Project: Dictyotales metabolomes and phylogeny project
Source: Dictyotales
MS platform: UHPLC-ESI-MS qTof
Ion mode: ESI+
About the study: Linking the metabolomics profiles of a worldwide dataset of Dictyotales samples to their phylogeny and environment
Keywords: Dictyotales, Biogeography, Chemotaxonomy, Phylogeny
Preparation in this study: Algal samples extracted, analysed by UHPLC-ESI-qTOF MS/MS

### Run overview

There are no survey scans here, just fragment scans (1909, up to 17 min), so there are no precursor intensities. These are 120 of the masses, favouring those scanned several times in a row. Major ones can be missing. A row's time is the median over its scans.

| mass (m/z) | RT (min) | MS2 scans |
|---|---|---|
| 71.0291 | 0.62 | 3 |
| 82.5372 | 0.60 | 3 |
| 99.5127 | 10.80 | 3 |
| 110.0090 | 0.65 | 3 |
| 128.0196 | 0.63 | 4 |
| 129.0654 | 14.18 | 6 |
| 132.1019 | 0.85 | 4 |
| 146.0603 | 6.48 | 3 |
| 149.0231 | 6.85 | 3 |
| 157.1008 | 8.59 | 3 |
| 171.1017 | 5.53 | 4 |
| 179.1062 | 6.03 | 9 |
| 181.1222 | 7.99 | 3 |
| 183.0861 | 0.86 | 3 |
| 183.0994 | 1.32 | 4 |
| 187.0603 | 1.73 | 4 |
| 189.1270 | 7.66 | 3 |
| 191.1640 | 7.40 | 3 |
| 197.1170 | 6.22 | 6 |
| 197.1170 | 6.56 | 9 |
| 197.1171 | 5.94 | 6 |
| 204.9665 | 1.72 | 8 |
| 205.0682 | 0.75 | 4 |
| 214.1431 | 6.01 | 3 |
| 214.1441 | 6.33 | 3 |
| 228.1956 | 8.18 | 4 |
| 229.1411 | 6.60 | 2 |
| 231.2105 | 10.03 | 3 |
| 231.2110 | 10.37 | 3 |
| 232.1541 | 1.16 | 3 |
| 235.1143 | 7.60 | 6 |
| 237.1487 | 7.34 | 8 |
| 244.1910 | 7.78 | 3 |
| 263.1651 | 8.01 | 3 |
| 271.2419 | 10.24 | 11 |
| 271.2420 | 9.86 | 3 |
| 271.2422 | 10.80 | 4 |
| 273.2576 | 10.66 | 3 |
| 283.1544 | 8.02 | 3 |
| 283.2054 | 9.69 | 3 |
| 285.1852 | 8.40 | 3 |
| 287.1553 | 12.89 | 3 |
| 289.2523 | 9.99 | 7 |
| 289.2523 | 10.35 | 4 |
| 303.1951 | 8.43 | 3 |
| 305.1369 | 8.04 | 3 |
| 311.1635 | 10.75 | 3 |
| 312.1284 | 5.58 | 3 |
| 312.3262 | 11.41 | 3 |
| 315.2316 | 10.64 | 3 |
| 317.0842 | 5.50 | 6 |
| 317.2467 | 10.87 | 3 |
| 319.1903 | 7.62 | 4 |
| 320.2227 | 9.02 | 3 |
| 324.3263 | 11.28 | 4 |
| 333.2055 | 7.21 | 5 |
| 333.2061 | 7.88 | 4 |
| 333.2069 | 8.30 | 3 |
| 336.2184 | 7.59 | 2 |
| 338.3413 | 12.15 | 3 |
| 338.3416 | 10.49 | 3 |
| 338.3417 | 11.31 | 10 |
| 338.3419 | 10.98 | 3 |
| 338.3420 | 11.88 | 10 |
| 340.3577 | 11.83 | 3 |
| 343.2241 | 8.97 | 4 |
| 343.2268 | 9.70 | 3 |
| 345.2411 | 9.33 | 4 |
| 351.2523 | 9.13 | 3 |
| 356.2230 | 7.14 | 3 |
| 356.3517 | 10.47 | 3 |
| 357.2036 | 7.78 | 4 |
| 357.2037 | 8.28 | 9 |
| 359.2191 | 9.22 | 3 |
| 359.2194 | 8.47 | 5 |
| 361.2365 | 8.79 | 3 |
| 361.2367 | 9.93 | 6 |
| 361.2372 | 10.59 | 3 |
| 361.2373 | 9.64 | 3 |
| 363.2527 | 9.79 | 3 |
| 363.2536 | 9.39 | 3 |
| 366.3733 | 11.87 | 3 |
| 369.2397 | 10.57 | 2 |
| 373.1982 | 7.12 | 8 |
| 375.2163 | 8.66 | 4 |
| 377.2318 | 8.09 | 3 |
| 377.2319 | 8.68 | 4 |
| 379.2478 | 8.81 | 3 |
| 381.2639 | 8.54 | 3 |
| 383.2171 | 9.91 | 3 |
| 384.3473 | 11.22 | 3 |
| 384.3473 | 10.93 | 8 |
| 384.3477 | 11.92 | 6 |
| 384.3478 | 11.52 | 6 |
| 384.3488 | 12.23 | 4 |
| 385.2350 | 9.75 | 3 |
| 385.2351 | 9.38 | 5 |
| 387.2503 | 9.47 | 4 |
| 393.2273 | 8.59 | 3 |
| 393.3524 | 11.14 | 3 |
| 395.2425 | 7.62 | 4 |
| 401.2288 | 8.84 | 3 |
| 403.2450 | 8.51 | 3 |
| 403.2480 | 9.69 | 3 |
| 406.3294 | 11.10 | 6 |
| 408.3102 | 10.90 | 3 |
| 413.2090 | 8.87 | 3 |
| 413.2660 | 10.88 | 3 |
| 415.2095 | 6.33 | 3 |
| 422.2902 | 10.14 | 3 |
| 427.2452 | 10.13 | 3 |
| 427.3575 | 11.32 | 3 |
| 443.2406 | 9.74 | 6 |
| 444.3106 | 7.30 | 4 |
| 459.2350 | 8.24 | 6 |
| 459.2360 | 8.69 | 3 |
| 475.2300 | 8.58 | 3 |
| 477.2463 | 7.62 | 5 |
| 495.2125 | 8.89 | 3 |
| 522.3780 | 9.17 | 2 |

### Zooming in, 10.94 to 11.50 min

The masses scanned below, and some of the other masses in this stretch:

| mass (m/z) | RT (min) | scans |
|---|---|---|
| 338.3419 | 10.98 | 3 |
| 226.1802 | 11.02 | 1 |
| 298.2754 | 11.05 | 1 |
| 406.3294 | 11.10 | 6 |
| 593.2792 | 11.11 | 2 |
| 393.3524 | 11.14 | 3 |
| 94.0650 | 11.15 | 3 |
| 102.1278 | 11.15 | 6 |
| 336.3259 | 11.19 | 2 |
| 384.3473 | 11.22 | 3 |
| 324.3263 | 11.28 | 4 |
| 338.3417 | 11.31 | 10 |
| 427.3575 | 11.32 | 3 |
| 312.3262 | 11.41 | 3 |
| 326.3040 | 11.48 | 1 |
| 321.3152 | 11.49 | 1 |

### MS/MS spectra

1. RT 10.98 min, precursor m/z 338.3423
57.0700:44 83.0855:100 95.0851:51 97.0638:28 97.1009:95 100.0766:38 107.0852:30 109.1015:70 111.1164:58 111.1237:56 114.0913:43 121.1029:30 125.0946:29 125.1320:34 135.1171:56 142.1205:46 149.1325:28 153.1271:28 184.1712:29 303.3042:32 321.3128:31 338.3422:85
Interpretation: Ion C22H44NO+, likely [M+H]+ of C22H43NO; structure open. Estimated probability 0.93. Likely class: Fatty Acyls.

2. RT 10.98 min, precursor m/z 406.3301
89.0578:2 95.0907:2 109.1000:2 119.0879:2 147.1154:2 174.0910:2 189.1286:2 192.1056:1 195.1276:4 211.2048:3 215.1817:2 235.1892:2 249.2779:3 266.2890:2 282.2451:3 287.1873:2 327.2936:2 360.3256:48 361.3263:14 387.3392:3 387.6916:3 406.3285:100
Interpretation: Neutral losses: CH2O2 to 360.3256. Tentative formulas, best first: C25H44NO3+, score 0.60. If right, neutral C25H43NO3, [M+H]+.

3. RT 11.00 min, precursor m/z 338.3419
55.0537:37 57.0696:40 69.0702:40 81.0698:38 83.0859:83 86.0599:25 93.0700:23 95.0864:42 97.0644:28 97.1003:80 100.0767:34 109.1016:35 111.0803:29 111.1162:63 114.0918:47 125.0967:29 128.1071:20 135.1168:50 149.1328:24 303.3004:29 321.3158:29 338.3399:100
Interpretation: Ion formula C22H44NO+; adduct and structure open. Estimated probability 1.00. Likely class: Fatty Acyls.

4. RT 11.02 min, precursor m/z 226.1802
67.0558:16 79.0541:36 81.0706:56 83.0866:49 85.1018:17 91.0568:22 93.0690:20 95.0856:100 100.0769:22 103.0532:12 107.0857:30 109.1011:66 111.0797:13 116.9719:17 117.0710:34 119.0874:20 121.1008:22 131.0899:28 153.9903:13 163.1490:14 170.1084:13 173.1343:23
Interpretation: Ion formula C13H24NO2+; adduct and structure open. Estimated probability 0.95.

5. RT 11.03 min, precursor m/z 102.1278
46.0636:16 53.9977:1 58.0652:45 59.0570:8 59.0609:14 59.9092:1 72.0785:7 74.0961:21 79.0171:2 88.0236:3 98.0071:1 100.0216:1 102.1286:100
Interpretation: Neutral losses: C2H4 to 74.0961. Tentatively Triethylamine, CCN(CC)CC (C6H15N, [M+H]+). Estimated probability 0.61. Likely class: Organonitrogen compounds. A better scan would help confirm this.
Candidates for C6H15N [M+H]+, with the chance of each: Triethylamine, CCN(CC)CC (0.61); not listed (0.39)

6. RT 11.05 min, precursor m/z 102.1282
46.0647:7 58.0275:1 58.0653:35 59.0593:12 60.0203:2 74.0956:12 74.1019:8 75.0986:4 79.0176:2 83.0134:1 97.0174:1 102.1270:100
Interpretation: Neutral losses: C4H8 to 46.0647. Tentatively Triethylamine, CCN(CC)CC (C6H15N, [M+H]+). Estimated probability 0.61. Likely class: Organonitrogen compounds. A better scan would help confirm this.
Candidates for C6H15N [M+H]+, with the chance of each: Triethylamine, CCN(CC)CC (0.61); not listed (0.39)

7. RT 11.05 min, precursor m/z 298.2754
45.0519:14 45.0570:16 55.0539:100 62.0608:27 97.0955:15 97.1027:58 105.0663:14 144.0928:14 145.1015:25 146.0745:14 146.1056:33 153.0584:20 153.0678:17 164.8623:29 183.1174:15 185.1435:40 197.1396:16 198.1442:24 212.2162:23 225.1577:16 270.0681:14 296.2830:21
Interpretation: By mass alone: 62.0608 C2H8NO+, 55.0539 C4H7+.

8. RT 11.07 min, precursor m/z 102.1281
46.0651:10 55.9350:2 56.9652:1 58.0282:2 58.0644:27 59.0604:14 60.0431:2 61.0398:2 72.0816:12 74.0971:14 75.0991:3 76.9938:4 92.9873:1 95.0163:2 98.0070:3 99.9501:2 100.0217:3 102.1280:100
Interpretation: Neutral losses: C2H4 to 74.0971, C4H8 to 46.0651. Tentatively Triethylamine, CCN(CC)CC (C6H15N, [M+H]+). Estimated probability 0.61. Likely class: Organonitrogen compounds. A better scan would help confirm this.
Candidates for C6H15N [M+H]+, with the chance of each: Triethylamine, CCN(CC)CC (0.61); not listed (0.39)

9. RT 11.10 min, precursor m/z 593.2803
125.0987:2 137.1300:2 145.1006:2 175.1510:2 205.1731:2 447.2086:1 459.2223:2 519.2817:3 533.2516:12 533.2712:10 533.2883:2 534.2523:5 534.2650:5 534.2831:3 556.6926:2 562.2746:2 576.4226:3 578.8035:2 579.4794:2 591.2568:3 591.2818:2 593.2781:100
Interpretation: Neutral losses: C2H2O3 to 519.2817. By mass alone: 145.1006 C11H13+.

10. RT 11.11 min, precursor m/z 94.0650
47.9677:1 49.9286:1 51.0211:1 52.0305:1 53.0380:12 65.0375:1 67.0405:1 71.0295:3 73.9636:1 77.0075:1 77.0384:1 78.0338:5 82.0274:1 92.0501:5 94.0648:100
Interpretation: Ion formula C6H8N+; adduct and structure open. Estimated probability 1.00.

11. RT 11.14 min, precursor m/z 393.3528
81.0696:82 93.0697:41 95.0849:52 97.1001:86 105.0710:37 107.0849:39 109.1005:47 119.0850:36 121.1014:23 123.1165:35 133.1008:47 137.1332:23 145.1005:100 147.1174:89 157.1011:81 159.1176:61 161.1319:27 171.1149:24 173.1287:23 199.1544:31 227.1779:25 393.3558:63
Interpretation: By mass alone: 159.1176 C12H15+, 157.1011 C12H13+, 147.1174 C11H15+, 145.1005 C11H13+, 81.0696 C6H9+.

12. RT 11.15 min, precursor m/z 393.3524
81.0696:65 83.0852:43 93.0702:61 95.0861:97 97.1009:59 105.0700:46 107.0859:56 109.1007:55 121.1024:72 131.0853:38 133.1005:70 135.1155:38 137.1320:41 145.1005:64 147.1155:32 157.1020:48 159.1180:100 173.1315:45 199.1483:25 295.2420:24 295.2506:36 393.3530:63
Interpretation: Ion formula probably C29H45+. A better scan would help confirm this. Estimated probability 0.75.

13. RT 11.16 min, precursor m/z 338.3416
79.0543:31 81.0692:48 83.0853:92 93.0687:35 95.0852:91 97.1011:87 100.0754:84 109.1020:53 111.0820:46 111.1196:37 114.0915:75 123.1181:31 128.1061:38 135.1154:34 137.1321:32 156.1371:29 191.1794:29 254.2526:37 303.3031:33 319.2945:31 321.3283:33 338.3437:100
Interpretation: Ion C22H44NO+, likely [M+H]+ of C22H43NO; structure open. Estimated probability 0.91. Likely class: Fatty Acyls.

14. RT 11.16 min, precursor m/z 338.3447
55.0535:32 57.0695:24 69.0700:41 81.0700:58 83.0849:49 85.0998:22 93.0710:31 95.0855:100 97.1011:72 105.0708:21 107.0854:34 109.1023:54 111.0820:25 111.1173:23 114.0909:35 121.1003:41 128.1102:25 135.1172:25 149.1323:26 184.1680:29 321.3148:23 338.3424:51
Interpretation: By mass alone: 121.1003 C9H13+, 97.1011 C7H13+, 95.0855 C7H11+, 83.0849 C6H11+, 81.0700 C6H9+.

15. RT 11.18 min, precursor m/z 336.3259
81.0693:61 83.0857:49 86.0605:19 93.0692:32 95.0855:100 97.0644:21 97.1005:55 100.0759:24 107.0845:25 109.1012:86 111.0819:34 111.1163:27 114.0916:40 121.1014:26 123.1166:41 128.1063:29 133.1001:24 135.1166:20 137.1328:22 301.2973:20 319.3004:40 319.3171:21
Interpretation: Ion C22H42NO+, likely [M+H]+ of C22H41NO; structure open. Estimated probability 0.91.

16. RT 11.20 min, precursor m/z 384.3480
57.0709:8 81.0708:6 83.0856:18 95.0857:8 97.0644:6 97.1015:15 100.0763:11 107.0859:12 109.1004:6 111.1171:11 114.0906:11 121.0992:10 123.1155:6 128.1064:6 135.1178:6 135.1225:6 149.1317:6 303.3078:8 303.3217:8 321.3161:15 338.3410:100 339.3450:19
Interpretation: Ion C23H46NO3+, likely [M+H]+ of C23H45NO3; structure open. Estimated probability 0.98.

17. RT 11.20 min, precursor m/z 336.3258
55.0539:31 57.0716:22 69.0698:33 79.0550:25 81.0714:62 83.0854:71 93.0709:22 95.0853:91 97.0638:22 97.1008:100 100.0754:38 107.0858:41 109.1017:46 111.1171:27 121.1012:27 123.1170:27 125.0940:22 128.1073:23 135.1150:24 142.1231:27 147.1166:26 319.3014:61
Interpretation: Ion C22H42NO+, likely [M+H]+ of C22H41NO; structure open. Estimated probability 0.91.

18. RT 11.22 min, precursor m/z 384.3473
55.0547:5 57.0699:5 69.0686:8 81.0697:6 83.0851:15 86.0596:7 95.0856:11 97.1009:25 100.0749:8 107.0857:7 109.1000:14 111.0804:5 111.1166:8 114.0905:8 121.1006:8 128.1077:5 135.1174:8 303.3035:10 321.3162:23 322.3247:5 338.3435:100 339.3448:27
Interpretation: Ion C23H46NO3+, likely [M+H]+ of C23H45NO3; structure open. Estimated probability 0.98.

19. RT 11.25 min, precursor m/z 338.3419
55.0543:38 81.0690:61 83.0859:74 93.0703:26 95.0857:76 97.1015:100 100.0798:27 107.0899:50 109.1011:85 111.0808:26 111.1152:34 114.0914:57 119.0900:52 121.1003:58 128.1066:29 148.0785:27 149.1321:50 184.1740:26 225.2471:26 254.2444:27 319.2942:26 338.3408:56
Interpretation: Ion formula C22H44NO+; adduct and structure open. Estimated probability 0.99.

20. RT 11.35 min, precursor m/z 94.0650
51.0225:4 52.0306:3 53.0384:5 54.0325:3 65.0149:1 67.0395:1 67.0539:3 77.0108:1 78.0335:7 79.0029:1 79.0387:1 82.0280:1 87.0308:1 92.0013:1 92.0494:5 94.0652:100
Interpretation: Ion formula C6H8N+; adduct and structure open. Estimated probability 1.00. Likely class: Pyridines and derivatives.

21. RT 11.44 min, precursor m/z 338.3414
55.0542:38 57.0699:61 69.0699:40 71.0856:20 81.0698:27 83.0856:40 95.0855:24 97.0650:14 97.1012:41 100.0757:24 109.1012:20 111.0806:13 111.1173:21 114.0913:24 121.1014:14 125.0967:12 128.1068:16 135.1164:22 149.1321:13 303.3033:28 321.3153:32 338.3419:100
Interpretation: Ion formula C22H44NO+; adduct and structure open. Estimated probability 1.00. Likely class: Fatty Acyls.

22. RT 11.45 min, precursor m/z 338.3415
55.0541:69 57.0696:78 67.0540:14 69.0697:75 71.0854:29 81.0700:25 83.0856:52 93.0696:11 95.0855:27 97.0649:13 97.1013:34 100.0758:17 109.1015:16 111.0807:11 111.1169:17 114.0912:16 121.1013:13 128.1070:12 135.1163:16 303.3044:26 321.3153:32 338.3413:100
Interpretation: Ion formula C22H44NO+; adduct and structure open. Estimated probability 1.00. Likely class: Fatty Acyls.

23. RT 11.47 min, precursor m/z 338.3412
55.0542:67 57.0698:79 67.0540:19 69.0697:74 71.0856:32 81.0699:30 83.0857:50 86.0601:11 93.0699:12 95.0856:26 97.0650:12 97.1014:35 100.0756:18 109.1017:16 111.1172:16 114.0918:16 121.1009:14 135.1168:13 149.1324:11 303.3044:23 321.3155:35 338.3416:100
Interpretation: Ion formula C22H44NO+; adduct and structure open. Estimated probability 1.00.

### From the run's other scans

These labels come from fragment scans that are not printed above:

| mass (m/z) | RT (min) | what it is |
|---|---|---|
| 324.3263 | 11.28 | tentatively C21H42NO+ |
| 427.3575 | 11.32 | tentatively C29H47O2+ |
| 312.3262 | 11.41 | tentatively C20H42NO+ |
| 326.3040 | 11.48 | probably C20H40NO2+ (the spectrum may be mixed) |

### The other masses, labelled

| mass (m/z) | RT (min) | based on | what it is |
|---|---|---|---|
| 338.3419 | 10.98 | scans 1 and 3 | probably C22H43NO [M+H]+ |
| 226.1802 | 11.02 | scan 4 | C13H24NO2+ |
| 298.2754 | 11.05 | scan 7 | no label |
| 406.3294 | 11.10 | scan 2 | no label |
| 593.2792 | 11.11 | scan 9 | no label |
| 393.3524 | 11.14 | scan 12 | tentatively C29H45+ |
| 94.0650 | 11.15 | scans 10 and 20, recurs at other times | C6H8N+ (perhaps background, or a peak's tail) |
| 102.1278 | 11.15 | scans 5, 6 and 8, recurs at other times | tentatively Triethylamine, C6H15N [M+H]+, usually a lab contaminant (perhaps background, or a peak's tail) |
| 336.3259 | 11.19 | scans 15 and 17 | probably C22H41NO [M+H]+ |
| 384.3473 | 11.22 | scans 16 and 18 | probably C23H45NO3 [M+H]+ |
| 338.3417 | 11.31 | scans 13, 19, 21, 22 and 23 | probably C22H43NO [M+H]+ |
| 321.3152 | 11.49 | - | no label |